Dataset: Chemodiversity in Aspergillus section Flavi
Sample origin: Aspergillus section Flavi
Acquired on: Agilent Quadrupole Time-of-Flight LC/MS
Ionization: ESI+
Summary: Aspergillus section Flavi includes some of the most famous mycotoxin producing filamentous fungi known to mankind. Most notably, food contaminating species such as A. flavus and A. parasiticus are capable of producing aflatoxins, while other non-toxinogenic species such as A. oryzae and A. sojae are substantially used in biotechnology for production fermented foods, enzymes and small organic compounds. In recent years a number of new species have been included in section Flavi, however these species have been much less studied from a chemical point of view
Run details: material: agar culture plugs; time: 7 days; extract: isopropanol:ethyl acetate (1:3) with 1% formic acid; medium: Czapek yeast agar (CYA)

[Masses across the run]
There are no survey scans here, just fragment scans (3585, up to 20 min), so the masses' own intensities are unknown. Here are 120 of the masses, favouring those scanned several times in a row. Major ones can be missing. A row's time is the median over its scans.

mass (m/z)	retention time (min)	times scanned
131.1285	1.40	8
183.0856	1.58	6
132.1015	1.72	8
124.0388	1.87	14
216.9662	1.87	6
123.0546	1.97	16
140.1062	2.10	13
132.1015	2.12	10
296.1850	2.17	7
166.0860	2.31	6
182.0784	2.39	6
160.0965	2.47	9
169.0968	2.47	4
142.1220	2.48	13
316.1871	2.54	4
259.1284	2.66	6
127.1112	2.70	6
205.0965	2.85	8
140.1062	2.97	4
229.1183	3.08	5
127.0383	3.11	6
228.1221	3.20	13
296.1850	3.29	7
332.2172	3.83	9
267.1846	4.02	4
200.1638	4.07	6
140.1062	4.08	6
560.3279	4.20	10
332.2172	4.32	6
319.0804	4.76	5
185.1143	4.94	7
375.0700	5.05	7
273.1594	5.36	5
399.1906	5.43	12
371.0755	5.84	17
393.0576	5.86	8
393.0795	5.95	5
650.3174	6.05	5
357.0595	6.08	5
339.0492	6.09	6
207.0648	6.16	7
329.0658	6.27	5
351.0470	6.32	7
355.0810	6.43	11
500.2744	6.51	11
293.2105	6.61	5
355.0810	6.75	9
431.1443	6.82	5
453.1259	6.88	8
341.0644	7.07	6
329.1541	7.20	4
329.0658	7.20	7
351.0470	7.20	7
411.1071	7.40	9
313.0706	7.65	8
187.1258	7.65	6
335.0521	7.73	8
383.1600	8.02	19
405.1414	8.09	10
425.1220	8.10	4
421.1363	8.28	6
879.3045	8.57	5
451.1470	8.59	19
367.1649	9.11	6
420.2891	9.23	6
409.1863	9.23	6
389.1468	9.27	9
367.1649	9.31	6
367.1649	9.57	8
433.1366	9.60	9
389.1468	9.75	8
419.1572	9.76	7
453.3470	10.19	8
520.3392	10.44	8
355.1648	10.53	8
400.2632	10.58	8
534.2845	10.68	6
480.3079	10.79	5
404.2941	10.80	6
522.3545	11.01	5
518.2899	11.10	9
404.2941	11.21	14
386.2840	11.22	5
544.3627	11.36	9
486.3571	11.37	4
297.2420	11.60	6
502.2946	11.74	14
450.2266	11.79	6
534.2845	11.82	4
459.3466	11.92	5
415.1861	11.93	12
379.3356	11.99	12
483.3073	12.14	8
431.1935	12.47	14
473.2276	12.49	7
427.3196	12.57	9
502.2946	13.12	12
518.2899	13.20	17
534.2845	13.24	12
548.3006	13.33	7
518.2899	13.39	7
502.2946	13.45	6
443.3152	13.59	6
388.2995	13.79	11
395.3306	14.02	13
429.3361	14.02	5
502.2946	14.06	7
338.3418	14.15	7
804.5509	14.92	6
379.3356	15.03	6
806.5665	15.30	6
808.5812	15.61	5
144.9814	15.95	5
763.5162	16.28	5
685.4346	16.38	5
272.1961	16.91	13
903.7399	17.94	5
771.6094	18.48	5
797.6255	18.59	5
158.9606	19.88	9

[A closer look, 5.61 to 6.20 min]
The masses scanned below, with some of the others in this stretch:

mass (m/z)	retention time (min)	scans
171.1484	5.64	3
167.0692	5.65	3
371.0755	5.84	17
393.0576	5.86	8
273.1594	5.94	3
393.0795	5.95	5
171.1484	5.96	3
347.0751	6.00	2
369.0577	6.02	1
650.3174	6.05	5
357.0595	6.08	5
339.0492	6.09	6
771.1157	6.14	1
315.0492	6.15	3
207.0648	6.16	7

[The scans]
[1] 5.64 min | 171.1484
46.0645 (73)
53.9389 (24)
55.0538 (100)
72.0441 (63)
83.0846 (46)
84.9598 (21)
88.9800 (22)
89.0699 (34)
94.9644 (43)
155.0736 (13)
[M+H]+ of C9H18N2O: 3-Cyclohexyl-1,1-dimethylurea, CN(C)C(=O)NC1CCCCC1, or an isomer much like it. (p = 0.92). Class: Organic carbonic acids and derivatives.
Possible structures for C9H18N2O [M+H]+ (probability): 3-Cyclohexyl-1,1-dimethylurea, CN(C)C(=O)NC1CCCCC1, p=0.44 | none of these, p=0.56
Peak formulas, by exact mass: 46.0645 = C2H8N+ loss of C7H11NO | 55.0538 = C4H7+ loss of C5H12N2O | 72.0441 = C3H6NO+ loss of C6H13N | 83.0846 = C6H11+ loss of C3H8N2O | 89.0699 = C3H9N2O+ loss of C6H10

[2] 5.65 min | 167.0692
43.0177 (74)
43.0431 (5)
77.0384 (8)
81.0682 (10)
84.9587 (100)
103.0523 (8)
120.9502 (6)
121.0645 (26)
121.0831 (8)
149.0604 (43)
Likely formula C9H10O3 ([M+H]+, ion C9H11O3+). (p = 0.91).
Peak formulas, by exact mass: 43.0177 = C2H3O+ loss of C7H8O2 | 77.0384 = C6H5+ loss of C3H6O3 | 121.0645 = C8H9O+ loss of CH2O2 | 149.0604 = C9H9O2+ loss of H2O

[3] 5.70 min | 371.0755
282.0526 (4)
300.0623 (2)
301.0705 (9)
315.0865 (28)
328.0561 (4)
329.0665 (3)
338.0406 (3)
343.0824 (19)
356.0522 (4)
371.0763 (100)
Likely formula C19H14O8 ([M+H]+, ion C19H15O8+). (p = 0.96).
Possible structures for C19H14O8 [M+H]+ (probability): COc1ccc(O)c2c(=O)c3c(OC)cc4c(c3oc12)C1(O)C=COC1O4 (in silico), p=0.13 | COc1cc(O)c2c(=O)c3c(OC)cc4c(c3oc2c1)C1(O)C=COC1O4 (in silico), p=0.04 | Stemonone, COc1cc(O)c2c(=O)c3c(oc2c1)c(=O)oc1cc(OC)c(OC)cc13, p=0.03 | none of these, p=0.80
Peak formulas, by exact mass: 282.0526 = C16H10O5+• | 301.0705 = C16H13O6+ loss of C3H2O2 | 315.0865 = C17H15O6+ loss of C2O2 | 328.0561 = C17H12O7+• | 329.0665 = C17H13O7+ loss of C2H2O | 338.0406 = C18H10O7+• | 343.0824 = C18H15O7+ loss of CO | 356.0522 = C18H12O8+• | 371.0763 = C19H15O8+ precursor

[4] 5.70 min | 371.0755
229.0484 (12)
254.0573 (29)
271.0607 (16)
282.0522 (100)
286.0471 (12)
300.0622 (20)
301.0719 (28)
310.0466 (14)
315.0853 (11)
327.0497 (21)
Likely formula C19H14O8 ([M+H]+, ion C19H15O8+). (p = 0.97).
Peak formulas, by exact mass: 229.0484 = C13H9O4+ loss of C6H6O4 | 254.0573 = C15H10O4+• | 271.0607 = C15H11O5+ loss of C4H4O3 | 282.0522 = C16H10O5+• | 286.0471 = C15H10O6+• | 300.0622 = C16H12O6+• | 301.0719 = C16H13O6+ loss of C3H2O2 | 310.0466 = C17H10O6+• | 315.0853 = C17H15O6+ loss of C2O2 | 327.0497 = C17H11O7+ loss of C2H4O

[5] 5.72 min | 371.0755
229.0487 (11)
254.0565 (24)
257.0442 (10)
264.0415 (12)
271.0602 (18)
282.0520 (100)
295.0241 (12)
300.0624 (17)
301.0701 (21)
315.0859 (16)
Likely formula C19H14O8 ([M+H]+, ion C19H15O8+). (p = 1.00).
Peak formulas, by exact mass: 229.0487 = C13H9O4+ loss of C6H6O4 | 254.0565 = C15H10O4+• | 257.0442 = C14H9O5+ loss of C5H6O3 | 271.0602 = C15H11O5+ loss of C4H4O3 | 282.0520 = C16H10O5+• | 300.0624 = C16H12O6+• | 301.0701 = C16H13O6+ loss of C3H2O2 | 315.0859 = C17H15O6+ loss of C2O2

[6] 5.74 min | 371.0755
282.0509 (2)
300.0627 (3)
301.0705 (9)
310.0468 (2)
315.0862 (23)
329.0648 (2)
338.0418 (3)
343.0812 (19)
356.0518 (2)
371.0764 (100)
Likely formula C19H14O8 ([M+H]+, ion C19H15O8+). (p = 0.97).
Possible structures for C19H14O8 [M+H]+ (probability): COc1ccc(O)c2c(=O)c3c(OC)cc4c(c3oc12)C1(O)C=COC1O4 (in silico), p=0.13 | COc1cc(O)c2c(=O)c3c(OC)cc4c(c3oc2c1)C1(O)C=COC1O4 (in silico), p=0.04 | Stemonone, COc1cc(O)c2c(=O)c3c(oc2c1)c(=O)oc1cc(OC)c(OC)cc13, p=0.03 | none of these, p=0.80
Peak formulas, by exact mass: 300.0627 = C16H12O6+• | 301.0705 = C16H13O6+ loss of C3H2O2 | 315.0862 = C17H15O6+ loss of C2O2 | 329.0648 = C17H13O7+ loss of C2H2O | 338.0418 = C18H10O7+• | 343.0812 = C18H15O7+ loss of CO | 371.0764 = C19H15O8+ precursor

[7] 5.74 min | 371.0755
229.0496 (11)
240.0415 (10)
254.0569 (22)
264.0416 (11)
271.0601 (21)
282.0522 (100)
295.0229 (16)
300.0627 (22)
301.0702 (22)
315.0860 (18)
Likely formula C19H14O8 ([M+H]+, ion C19H15O8+). (p = 1.00).
Peak formulas, by exact mass: 229.0496 = C13H9O4+ loss of C6H6O4 | 254.0569 = C15H10O4+• | 271.0601 = C15H11O5+ loss of C4H4O3 | 282.0522 = C16H10O5+• | 300.0627 = C16H12O6+• | 301.0702 = C16H13O6+ loss of C3H2O2 | 315.0860 = C17H15O6+ loss of C2O2

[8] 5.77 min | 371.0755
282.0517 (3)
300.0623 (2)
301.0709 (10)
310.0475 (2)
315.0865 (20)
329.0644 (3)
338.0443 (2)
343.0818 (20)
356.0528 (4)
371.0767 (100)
Likely formula C19H14O8 ([M+H]+, ion C19H15O8+). (p = 0.97).
Possible structures for C19H14O8 [M+H]+ (probability): COc1ccc(O)c2c(=O)c3c(OC)cc4c(c3oc12)C1(O)C=COC1O4 (in silico), p=0.13 | COc1cc(O)c2c(=O)c3c(OC)cc4c(c3oc2c1)C1(O)C=COC1O4 (in silico), p=0.04 | Stemonone, COc1cc(O)c2c(=O)c3c(oc2c1)c(=O)oc1cc(OC)c(OC)cc13, p=0.03 | none of these, p=0.80
Peak formulas, by exact mass: 282.0517 = C16H10O5+• | 300.0623 = C16H12O6+• | 301.0709 = C16H13O6+ loss of C3H2O2 | 310.0475 = C17H10O6+• | 315.0865 = C17H15O6+ loss of C2O2 | 329.0644 = C17H13O7+ loss of C2H2O | 343.0818 = C18H15O7+ loss of CO | 356.0528 = C18H12O8+• | 371.0767 = C19H15O8+ precursor

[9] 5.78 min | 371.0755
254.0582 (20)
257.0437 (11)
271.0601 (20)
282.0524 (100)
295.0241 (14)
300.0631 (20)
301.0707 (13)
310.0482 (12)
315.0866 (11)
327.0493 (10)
Likely formula C19H14O8 ([M+H]+, ion C19H15O8+). (p = 0.99).
Peak formulas, by exact mass: 254.0582 = C15H10O4+• | 257.0437 = C14H9O5+ loss of C5H6O3 | 271.0601 = C15H11O5+ loss of C4H4O3 | 282.0524 = C16H10O5+• | 300.0631 = C16H12O6+• | 301.0707 = C16H13O6+ loss of C3H2O2 | 310.0482 = C17H10O6+• | 315.0866 = C17H15O6+ loss of C2O2 | 327.0493 = C17H11O7+ loss of C2H4O

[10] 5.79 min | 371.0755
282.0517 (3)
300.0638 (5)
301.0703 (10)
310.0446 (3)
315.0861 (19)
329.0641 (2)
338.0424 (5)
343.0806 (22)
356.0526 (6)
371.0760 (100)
The ion is C19H15O8+. (p = 1.00).
Peak formulas, by exact mass: 282.0517 = C16H10O5+• | 300.0638 = C16H12O6+• | 301.0703 = C16H13O6+ loss of C3H2O2 | 310.0446 = C17H10O6+• | 315.0861 = C17H15O6+ loss of C2O2 | 329.0641 = C17H13O7+ loss of C2H2O | 338.0424 = C18H10O7+• | 343.0806 = C18H15O7+ loss of CO | 356.0526 = C18H12O8+• | 371.0760 = C19H15O8+ precursor

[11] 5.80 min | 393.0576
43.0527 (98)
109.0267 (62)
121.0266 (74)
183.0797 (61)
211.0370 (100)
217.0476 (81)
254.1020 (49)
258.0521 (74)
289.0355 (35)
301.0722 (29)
Elutes with scan 3, and together they fit one molecule, C19H14O8, as [M+H]+ there and [M+Na]+ here. That would make the ion C19H14NaO8+.
Peak formulas, by exact mass: 109.0267 = C4H6NaO2+ | 121.0266 = C5H6NaO2+ | 183.0797 = C13H11O+ | 258.0521 = C14H10O5+• | 289.0355 = C14H9O7+ loss of C5H5NaO

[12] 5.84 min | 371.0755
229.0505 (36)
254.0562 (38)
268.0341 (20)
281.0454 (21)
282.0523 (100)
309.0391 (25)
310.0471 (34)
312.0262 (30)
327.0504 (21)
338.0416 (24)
Likely formula C19H14O8 ([M+H]+, ion C19H15O8+). (p = 0.96).
Peak formulas, by exact mass: 229.0505 = C13H9O4+ loss of C6H6O4 | 254.0562 = C15H10O4+• | 268.0341 = C15H8O5+• | 281.0454 = C16H9O5+ loss of C3H6O3 | 282.0523 = C16H10O5+• | 309.0391 = C17H9O6+ loss of C2H6O2 | 310.0471 = C17H10O6+• | 327.0504 = C17H11O7+ loss of C2H4O | 338.0416 = C18H10O7+•

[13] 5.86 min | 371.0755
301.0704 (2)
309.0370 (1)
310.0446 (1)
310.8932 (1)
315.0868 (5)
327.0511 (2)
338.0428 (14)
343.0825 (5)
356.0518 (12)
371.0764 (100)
Likely formula C19H14O8 ([M+H]+, ion C19H15O8+). (p = 0.96).
Peak formulas, by exact mass: 301.0704 = C16H13O6+ loss of C3H2O2 | 309.0370 = C17H9O6+ loss of C2H6O2 | 315.0868 = C17H15O6+ loss of C2O2 | 327.0511 = C17H11O7+ loss of C2H4O | 338.0428 = C18H10O7+• | 343.0825 = C18H15O7+ loss of CO | 356.0518 = C18H12O8+• | 371.0764 = C19H15O8+ precursor

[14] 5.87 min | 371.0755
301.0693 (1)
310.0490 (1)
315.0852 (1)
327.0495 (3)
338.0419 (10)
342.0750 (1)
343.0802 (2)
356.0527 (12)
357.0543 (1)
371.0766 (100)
Likely formula C19H14O8 ([M+H]+, ion C19H15O8+). (p = 0.98).
Peak formulas, by exact mass: 301.0693 = C16H13O6+ loss of C3H2O2 | 315.0852 = C17H15O6+ loss of C2O2 | 327.0495 = C17H11O7+ loss of C2H4O | 338.0419 = C18H10O7+• | 343.0802 = C18H15O7+ loss of CO | 356.0527 = C18H12O8+• | 371.0766 = C19H15O8+ precursor

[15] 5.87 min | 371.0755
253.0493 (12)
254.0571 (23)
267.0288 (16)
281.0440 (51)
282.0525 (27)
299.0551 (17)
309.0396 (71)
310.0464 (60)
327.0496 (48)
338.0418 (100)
Likely formula C19H14O8 ([M+H]+, ion C19H15O8+). (p = 0.99).
Peak formulas, by exact mass: 253.0493 = C15H9O4+ loss of C4H6O4 | 254.0571 = C15H10O4+• | 281.0440 = C16H9O5+ loss of C3H6O3 | 282.0525 = C16H10O5+• | 299.0551 = C16H11O6+ loss of C3H4O2 | 309.0396 = C17H9O6+ loss of C2H6O2 | 310.0464 = C17H10O6+• | 327.0496 = C17H11O7+ loss of C2H4O | 338.0418 = C18H10O7+•

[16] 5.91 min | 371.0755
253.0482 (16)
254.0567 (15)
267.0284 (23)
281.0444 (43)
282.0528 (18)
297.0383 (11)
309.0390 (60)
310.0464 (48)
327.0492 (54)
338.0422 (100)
Likely formula C19H14O8 ([M+H]+, ion C19H15O8+). (p = 0.99).
Peak formulas, by exact mass: 253.0482 = C15H9O4+ loss of C4H6O4 | 254.0567 = C15H10O4+• | 281.0444 = C16H9O5+ loss of C3H6O3 | 282.0528 = C16H10O5+• | 297.0383 = C16H9O6+ loss of C3H6O2 | 309.0390 = C17H9O6+ loss of C2H6O2 | 310.0464 = C17H10O6+• | 327.0492 = C17H11O7+ loss of C2H4O | 338.0422 = C18H10O7+•

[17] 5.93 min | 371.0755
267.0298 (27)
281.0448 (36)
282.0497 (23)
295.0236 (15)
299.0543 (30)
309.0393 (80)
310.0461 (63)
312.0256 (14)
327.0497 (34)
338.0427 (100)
Likely formula C19H14O8 ([M+H]+, ion C19H15O8+). (p = 0.98).
Peak formulas, by exact mass: 281.0448 = C16H9O5+ loss of C3H6O3 | 282.0497 = C16H10O5+• | 299.0543 = C16H11O6+ loss of C3H4O2 | 309.0393 = C17H9O6+ loss of C2H6O2 | 310.0461 = C17H10O6+• | 327.0497 = C17H11O7+ loss of C2H4O | 338.0427 = C18H10O7+•

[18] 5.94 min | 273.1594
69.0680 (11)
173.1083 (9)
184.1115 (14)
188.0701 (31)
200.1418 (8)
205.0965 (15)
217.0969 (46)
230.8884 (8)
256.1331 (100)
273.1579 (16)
Likely formula C16H20N2O2 ([M+H]+, ion C16H21N2O2+). (p = 0.94). Class: Indoles and derivatives.
Possible structures for C16H20N2O2 [M+H]+ (probability): CC(C)=CCc1cccc2[nH]cc(CC(N)C(=O)O)c12, p=0.16 | R-n-dmat, C=CC(C)(C)n1cc(CC(N)C(=O)O)c2ccccc21, p=0.12 | 2-amino-3-[1-(3-methylbut-2-enyl)indol-3-yl]propanoic acid, CC(C)=CCn1cc(CC(N)C(=O)O)c2ccccc21, p=0.04 | 7-(3-methylbut-2-enyl)-tryptophan, CC(C)=CCc1cccc2c(CC(N)C(=O)O)c[nH]c12, p=0.04 | CC(C)=CCc1ccc2c(CC(N)C(=O)O)c[nH]c2c1, p=0.04 | none of these, p=0.60
Peak formulas, by exact mass: 184.1115 = C13H14N+ loss of C3H7NO2 | 188.0701 = C11H10NO2+ loss of C5H11N | 200.1418 = C14H18N+ loss of C2H3NO2 | 205.0965 = C11H13N2O2+ loss of C5H8 | 217.0969 = C12H13N2O2+ loss of C4H8 | 256.1331 = C16H18NO2+ loss of NH3 | 273.1579 = C16H21N2O2+ precursor

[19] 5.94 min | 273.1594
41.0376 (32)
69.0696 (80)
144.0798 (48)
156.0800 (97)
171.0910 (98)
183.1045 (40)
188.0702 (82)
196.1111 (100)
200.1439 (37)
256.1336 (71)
Likely formula C16H20N2O2 ([M+H]+, ion C16H21N2O2+). (p = 0.94).
Possible structures for C16H20N2O2 [M+H]+ (probability): CC(C)=CCc1cccc2[nH]cc(CC(N)C(=O)O)c12, p=0.35 | 7-(3-methylbut-2-enyl)-tryptophan, CC(C)=CCc1cccc2c(CC(N)C(=O)O)c[nH]c12, p=0.11 | CC(C)=CCc1[nH]c2ccccc2c1CC(N)C(=O)O, p=0.04 | none of these, p=0.50
Peak formulas, by exact mass: 41.0376 = C3H5+ | 69.0696 = C5H9+ | 144.0798 = C10H10N+ loss of C6H11NO2 | 156.0800 = C11H10N+ loss of C5H11NO2 | 171.0910 = C11H11N2+ loss of C5H10O2 | 183.1045 = C13H13N+• | 188.0702 = C11H10NO2+ loss of C5H11N | 196.1111 = C14H14N+ loss of C2H7NO2 | 200.1439 = C14H18N+ loss of C2H3NO2 | 256.1336 = C16H18NO2+ loss of NH3

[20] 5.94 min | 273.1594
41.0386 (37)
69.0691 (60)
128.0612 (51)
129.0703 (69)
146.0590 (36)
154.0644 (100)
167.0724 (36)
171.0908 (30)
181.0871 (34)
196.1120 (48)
Likely formula C16H20N2O2 ([M+H]+, ion C16H21N2O2+). (p = 0.95).
Possible structures for C16H20N2O2 [M+H]+ (probability): CC(C)=CCc1cccc2[nH]cc(CC(N)C(=O)O)c12, p=0.40 | 7-(3-methylbut-2-enyl)-tryptophan, CC(C)=CCc1cccc2c(CC(N)C(=O)O)c[nH]c12, p=0.08 | C=CC(C)(C)c1cccc2c(CC(N)C(=O)O)c[nH]c12, p=0.04 | C=CC(C)(C)c1cccc2[nH]cc(CC(N)C(=O)O)c12, p=0.04 | none of these, p=0.44
Peak formulas, by exact mass: 41.0386 = C3H5+ | 69.0691 = C5H9+ | 128.0612 = C10H8+• | 129.0703 = C10H9+ loss of C6H12N2O2 | 146.0590 = C9H8NO+ loss of C7H13NO | 154.0644 = C11H8N+ loss of C5H13NO2 | 167.0724 = C12H9N+• | 171.0908 = C11H11N2+ loss of C5H10O2 | 181.0871 = C13H11N+• | 196.1120 = C14H14N+ loss of C2H7NO2

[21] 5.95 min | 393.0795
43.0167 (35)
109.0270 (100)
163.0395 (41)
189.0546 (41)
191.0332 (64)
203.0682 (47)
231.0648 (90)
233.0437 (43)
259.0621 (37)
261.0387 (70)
Likely formula C18H16O10 ([M+H]+, ion C18H17O10+). A better scan would help confirm this. (p = 0.76).
Peak formulas, by exact mass: 43.0167 = C2H3O+ | 109.0270 = C6H5O2+ | 163.0395 = C9H7O3+ | 189.0546 = C11H9O3+ | 191.0332 = C10H7O4+ | 203.0682 = C12H11O3+ loss of C6H6O7 | 231.0648 = C13H11O4+ loss of C5H6O6 | 233.0437 = C12H9O5+ loss of C6H8O5 | 261.0387 = C13H9O6+ loss of C5H8O4

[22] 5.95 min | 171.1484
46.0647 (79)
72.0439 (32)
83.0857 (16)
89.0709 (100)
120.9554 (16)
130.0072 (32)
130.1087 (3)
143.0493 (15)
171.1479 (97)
[M+H]+ of C9H18N2O: 3-Cyclohexyl-1,1-dimethylurea, CN(C)C(=O)NC1CCCCC1, or an isomer much like it. (p = 0.91). Class: Organic carbonic acids and derivatives.
Possible structures for C9H18N2O [M+H]+ (probability): 3-Cyclohexyl-1,1-dimethylurea, CN(C)C(=O)NC1CCCCC1, p=0.44 | none of these, p=0.56
Peak formulas, by exact mass: 46.0647 = C2H8N+ loss of C7H11NO | 72.0439 = C3H6NO+ loss of C6H13N | 83.0857 = C6H11+ loss of C3H8N2O | 89.0709 = C3H9N2O+ loss of C6H10 | 171.1479 = C9H19N2O+ precursor

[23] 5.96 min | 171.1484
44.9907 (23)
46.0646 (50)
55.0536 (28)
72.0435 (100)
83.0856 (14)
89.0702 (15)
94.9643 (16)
[M+H]+ of C9H18N2O: 3-Cyclohexyl-1,1-dimethylurea, CN(C)C(=O)NC1CCCCC1, or an isomer much like it. (p = 0.94).
Possible structures for C9H18N2O [M+H]+ (probability): 3-Cyclohexyl-1,1-dimethylurea, CN(C)C(=O)NC1CCCCC1, p=0.45 | none of these, p=0.55
Peak formulas, by exact mass: 46.0646 = C2H8N+ loss of C7H11NO | 55.0536 = C4H7+ loss of C5H12N2O | 72.0435 = C3H6NO+ loss of C6H13N | 83.0856 = C6H11+ loss of C3H8N2O | 89.0702 = C3H9N2O+ loss of C6H10

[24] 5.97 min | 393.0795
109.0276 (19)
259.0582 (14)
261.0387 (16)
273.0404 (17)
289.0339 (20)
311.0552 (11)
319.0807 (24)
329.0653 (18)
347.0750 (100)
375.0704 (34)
The ion is C18H17O10+. (p = 0.99).
Peak formulas, by exact mass: 109.0276 = C6H5O2+ | 259.0582 = C14H11O5+ loss of C4H6O5 | 261.0387 = C13H9O6+ loss of C5H8O4 | 273.0404 = C14H9O6+ loss of C4H8O4 | 289.0339 = C14H9O7+ loss of C4H8O3 | 311.0552 = C17H11O6+ | 319.0807 = C16H15O7+ loss of C2H2O3 | 329.0653 = C17H13O7+ loss of CH2O2 + H2O | 347.0750 = C17H15O8+ loss of CH2O2 | 375.0704 = C18H15O9+ loss of H2O

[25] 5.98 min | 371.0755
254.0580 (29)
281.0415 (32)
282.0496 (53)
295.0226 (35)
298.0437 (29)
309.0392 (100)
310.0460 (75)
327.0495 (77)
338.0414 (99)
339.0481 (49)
Likely formula C19H14O8 ([M+H]+, ion C19H15O8+). (p = 0.96).
Peak formulas, by exact mass: 254.0580 = C15H10O4+• | 282.0496 = C16H10O5+• | 309.0392 = C17H9O6+ loss of C2H6O2 | 310.0460 = C17H10O6+• | 327.0495 = C17H11O7+ loss of C2H4O | 338.0414 = C18H10O7+• | 339.0481 = C18H11O7+ loss of CH4O

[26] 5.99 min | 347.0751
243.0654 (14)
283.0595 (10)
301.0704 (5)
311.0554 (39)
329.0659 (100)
The ion is C17H15O8+. (p = 0.93).
Peak formulas, by exact mass: 243.0654 = C14H11O4+ loss of C3H4O4 | 283.0595 = C16H11O5+ loss of CH2O2 + H2O | 301.0704 = C16H13O6+ loss of CH2O2 | 311.0554 = C17H11O6+ loss of 2 H2O | 329.0659 = C17H13O7+ loss of H2O

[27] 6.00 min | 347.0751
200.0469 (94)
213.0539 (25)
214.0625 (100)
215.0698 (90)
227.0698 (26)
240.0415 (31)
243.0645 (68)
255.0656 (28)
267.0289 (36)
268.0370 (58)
The ion is C17H15O8+. (p = 1.00).
Peak formulas, by exact mass: 200.0469 = C12H8O3+• | 213.0539 = C13H9O3+ loss of C4H6O5 | 214.0625 = C13H10O3+• | 215.0698 = C13H11O3+ loss of C4H4O5 | 227.0698 = C14H11O3+ loss of C3H4O5 | 240.0415 = C14H8O4+• | 243.0645 = C14H11O4+ loss of C3H4O4 | 255.0656 = C15H11O4+ loss of C2H4O4 | 268.0370 = C15H8O5+•

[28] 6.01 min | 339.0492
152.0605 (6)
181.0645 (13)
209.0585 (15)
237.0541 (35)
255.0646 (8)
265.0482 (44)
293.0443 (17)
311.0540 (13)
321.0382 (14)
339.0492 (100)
The ion is C18H11O7+. (p = 1.00).
Peak formulas, by exact mass: 152.0605 = C12H8+• | 209.0585 = C14H9O2+ loss of C4H2O5 | 237.0541 = C15H9O3+ loss of C3H2O4 | 255.0646 = C15H11O4+ loss of C3O3 | 265.0482 = C16H9O4+ loss of C2H2O3 | 293.0443 = C17H9O5+ loss of CH2O2 | 311.0540 = C17H11O6+ loss of CO | 339.0492 = C18H11O7+ precursor

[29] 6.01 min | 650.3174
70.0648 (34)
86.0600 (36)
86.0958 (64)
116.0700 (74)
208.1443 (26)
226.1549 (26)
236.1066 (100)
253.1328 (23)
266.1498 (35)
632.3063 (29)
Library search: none. No confident formula. Precursor loses H2O to 632.3063. Small ions: 116.0700 C5H10NO2+, 86.0958 C5H12N+, 86.0600 C4H8NO+, 70.0648 C4H8N+. Often a marker: 86.0958 (leucine or isoleucine immonium), 70.0648 (proline immonium); isomers are possible.

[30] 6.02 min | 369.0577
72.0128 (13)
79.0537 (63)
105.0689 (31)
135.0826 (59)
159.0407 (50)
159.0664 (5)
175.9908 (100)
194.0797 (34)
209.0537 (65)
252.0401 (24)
The ion is C17H14NaO8+. This ion alone may not settle the call. Some main peaks are unassigned, so the spectrum may be mixed.

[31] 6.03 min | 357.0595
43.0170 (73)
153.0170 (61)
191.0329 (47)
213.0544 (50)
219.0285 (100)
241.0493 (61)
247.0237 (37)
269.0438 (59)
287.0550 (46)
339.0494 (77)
The ion is C18H13O8+. (p = 0.99).
Peak formulas, by exact mass: 43.0170 = C2H3O+ | 153.0170 = C7H5O4+ | 191.0329 = C10H7O4+ loss of C8H6O4 | 213.0544 = C13H9O3+ loss of C5H4O5 | 219.0285 = C11H7O5+ loss of C7H6O3 | 241.0493 = C14H9O4+ loss of C4H4O4 | 247.0237 = C12H7O6+ loss of C6H6O2 | 269.0438 = C15H9O5+ loss of C3H4O3 | 287.0550 = C15H11O6+ loss of C3H2O2 | 339.0494 = C18H11O7+ loss of H2O

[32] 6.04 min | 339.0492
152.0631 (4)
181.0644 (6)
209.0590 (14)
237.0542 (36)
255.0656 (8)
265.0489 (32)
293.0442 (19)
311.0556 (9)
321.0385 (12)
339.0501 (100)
Likely formula C18H10O7 ([M+H]+, ion C18H11O7+). (p = 0.97).
Possible structures for C18H10O7 [M+H]+ (probability): O=C1c2cc(O)c(O)c(O)c2C(=O)c2c1cc1cc(O)ccc1c2O (in silico), p=0.06 | Cc1cc2cc3c(c(O)c2c(=O)o1)C(=O)c1c(O)cc(O)cc1C3=O, p=0.04 | O=C1C2=CC=CC(=O)C2(O)C(=O)c2c1cc1c(c2O)C2C=COC2O1, p=0.04 | none of these, p=0.86
Peak formulas, by exact mass: 209.0590 = C14H9O2+ loss of C4H2O5 | 237.0542 = C15H9O3+ loss of C3H2O4 | 255.0656 = C15H11O4+ loss of C3O3 | 265.0489 = C16H9O4+ loss of C2H2O3 | 293.0442 = C17H9O5+ loss of CH2O2 | 311.0556 = C17H11O6+ loss of CO | 339.0501 = C18H11O7+ precursor

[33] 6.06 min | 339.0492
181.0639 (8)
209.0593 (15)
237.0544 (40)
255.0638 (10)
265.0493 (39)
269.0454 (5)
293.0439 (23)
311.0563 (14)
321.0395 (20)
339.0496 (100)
Likely formula C18H10O7 ([M+H]+, ion C18H11O7+). (p = 0.97).
Possible structures for C18H10O7 [M+H]+ (probability): O=C1c2cc(O)c(O)c(O)c2C(=O)c2c1cc1cc(O)ccc1c2O (in silico), p=0.06 | Cc1cc2cc3c(c(O)c2c(=O)o1)C(=O)c1c(O)cc(O)cc1C3=O, p=0.04 | O=C1C2=CC=CC(=O)C2(O)C(=O)c2c1cc1c(c2O)C2C=COC2O1, p=0.04 | none of these, p=0.86
Peak formulas, by exact mass: 209.0593 = C14H9O2+ loss of C4H2O5 | 237.0544 = C15H9O3+ loss of C3H2O4 | 255.0638 = C15H11O4+ loss of C3O3 | 265.0493 = C16H9O4+ loss of C2H2O3 | 269.0454 = C15H9O5+ loss of C3H2O2 | 293.0439 = C17H9O5+ loss of CH2O2 | 311.0563 = C17H11O6+ loss of CO | 339.0496 = C18H11O7+ precursor

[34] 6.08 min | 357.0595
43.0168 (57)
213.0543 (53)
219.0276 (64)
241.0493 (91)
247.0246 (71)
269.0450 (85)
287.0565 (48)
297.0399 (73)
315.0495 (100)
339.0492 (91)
The ion is C18H13O8+. (p = 1.00).
Peak formulas, by exact mass: 43.0168 = C2H3O+ | 213.0543 = C13H9O3+ loss of C5H4O5 | 219.0276 = C11H7O5+ loss of C7H6O3 | 241.0493 = C14H9O4+ loss of C4H4O4 | 247.0246 = C12H7O6+ loss of C6H6O2 | 269.0450 = C15H9O5+ loss of C3H4O3 | 297.0399 = C16H9O6+ loss of C2H4O2 | 315.0495 = C16H11O7+ loss of C2H2O | 339.0492 = C18H11O7+ loss of H2O

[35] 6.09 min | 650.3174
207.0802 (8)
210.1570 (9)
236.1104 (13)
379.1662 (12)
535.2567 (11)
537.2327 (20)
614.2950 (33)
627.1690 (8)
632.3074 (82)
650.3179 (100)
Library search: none. No confident formula. Precursor loses H2O to 632.3074, 2 H2O to 614.2950.

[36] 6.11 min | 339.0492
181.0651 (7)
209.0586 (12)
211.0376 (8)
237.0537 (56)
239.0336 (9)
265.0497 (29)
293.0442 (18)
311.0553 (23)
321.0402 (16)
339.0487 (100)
The ion is C18H11O7+. (p = 1.00).
Peak formulas, by exact mass: 209.0586 = C14H9O2+ loss of C4H2O5 | 211.0376 = C13H7O3+ loss of C5H4O4 | 237.0537 = C15H9O3+ loss of C3H2O4 | 265.0497 = C16H9O4+ loss of C2H2O3 | 293.0442 = C17H9O5+ loss of CH2O2 | 311.0553 = C17H11O6+ loss of CO | 339.0487 = C18H11O7+ precursor

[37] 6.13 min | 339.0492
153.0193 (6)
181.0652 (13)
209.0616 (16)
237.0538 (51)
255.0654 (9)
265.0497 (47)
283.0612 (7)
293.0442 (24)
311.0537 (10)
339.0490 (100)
Likely formula C18H10O7 ([M+H]+, ion C18H11O7+). (p = 0.95).
Possible structures for C18H10O7 [M+H]+ (probability): O=C1c2cc(O)c(O)c(O)c2C(=O)c2c1cc1cc(O)ccc1c2O (in silico), p=0.06 | Cc1cc2cc3c(c(O)c2c(=O)o1)C(=O)c1c(O)cc(O)cc1C3=O, p=0.04 | O=C1C2=CC=CC(=O)C2(O)C(=O)c2c1cc1c(c2O)C2C=COC2O1, p=0.04 | none of these, p=0.86
Peak formulas, by exact mass: 237.0538 = C15H9O3+ loss of C3H2O4 | 255.0654 = C15H11O4+ loss of C3O3 | 265.0497 = C16H9O4+ loss of C2H2O3 | 283.0612 = C16H11O5+ loss of C2O2 | 293.0442 = C17H9O5+ loss of CH2O2 | 311.0537 = C17H11O6+ loss of CO | 339.0490 = C18H11O7+ precursor

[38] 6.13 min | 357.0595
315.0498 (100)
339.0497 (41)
Likely formula C18H12O8 ([M+H]+, ion C18H13O8+). (p = 0.96).
Peak formulas, by exact mass: 315.0498 = C16H11O7+ loss of C2H2O | 339.0497 = C18H11O7+ loss of H2O

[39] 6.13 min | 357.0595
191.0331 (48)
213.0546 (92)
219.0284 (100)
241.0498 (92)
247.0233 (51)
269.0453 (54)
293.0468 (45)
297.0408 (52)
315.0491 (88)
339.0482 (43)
Likely formula C18H12O8 ([M+H]+, ion C18H13O8+). (p = 0.95).
Peak formulas, by exact mass: 191.0331 = C10H7O4+ loss of C8H6O4 | 213.0546 = C13H9O3+ loss of C5H4O5 | 219.0284 = C11H7O5+ loss of C7H6O3 | 241.0498 = C14H9O4+ loss of C4H4O4 | 247.0233 = C12H7O6+ loss of C6H6O2 | 269.0453 = C15H9O5+ loss of C3H4O3 | 315.0491 = C16H11O7+ loss of C2H2O | 339.0482 = C18H11O7+ loss of H2O

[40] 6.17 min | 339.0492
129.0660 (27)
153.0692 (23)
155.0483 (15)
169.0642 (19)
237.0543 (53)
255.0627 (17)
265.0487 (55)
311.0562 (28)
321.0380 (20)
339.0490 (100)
Appears at about the same time as scan 38, and the two masses fit one molecule, C18H12O8, as [M+H]+ there and [M+H-H2O]+ here. So this ion is probably C18H11O7+.
Peak formulas, by exact mass: 155.0483 = C11H7O+ loss of C7H4O6 | 237.0543 = C15H9O3+ loss of C3H2O4 | 255.0627 = C15H11O4+ loss of C3O3 | 265.0487 = C16H9O4+ loss of C2H2O3 | 311.0562 = C17H11O6+ loss of CO | 339.0490 = C18H11O7+ precursor

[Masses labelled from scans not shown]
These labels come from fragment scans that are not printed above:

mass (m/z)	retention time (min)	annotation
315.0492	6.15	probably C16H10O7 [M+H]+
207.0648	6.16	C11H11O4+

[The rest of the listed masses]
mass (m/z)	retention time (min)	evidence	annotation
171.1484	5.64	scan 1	3-Cyclohexyl-1,1-dimethylurea or an isomer, C9H18N2O [M+H]+
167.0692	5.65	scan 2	probably C9H10O3 [M+H]+
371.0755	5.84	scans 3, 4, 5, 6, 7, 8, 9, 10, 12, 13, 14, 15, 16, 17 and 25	probably C19H14O8 [M+H]+
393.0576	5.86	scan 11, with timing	probably [M+Na]+ of the molecule that gives 371.0755 (C19H14O8)
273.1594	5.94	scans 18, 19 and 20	probably C16H20N2O2 [M+H]+
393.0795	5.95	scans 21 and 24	probably C18H16O10 [M+H]+
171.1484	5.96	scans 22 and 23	3-Cyclohexyl-1,1-dimethylurea or an isomer, C9H18N2O [M+H]+
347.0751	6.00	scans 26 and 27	C17H15O8+
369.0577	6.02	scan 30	probably C17H14NaO8+ (the spectrum may be mixed)
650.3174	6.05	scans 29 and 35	unknown
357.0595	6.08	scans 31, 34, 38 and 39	probably C18H12O8 [M+H]+
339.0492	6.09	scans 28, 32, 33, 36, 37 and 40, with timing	probably [M+H-H2O]+ of the molecule that gives 357.0595 (C18H12O8)
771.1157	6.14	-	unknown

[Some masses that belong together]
- At 5.84 min, 2 masses probably come from one molecule, C19H14O8: 371.0755 [M+H]+ and 393.0576 [M+Na]+.
- At 6.08 min, 2 masses probably come from one molecule, C18H12O8: 357.0595 [M+H]+ and 339.0492 [M+H-H2O]+.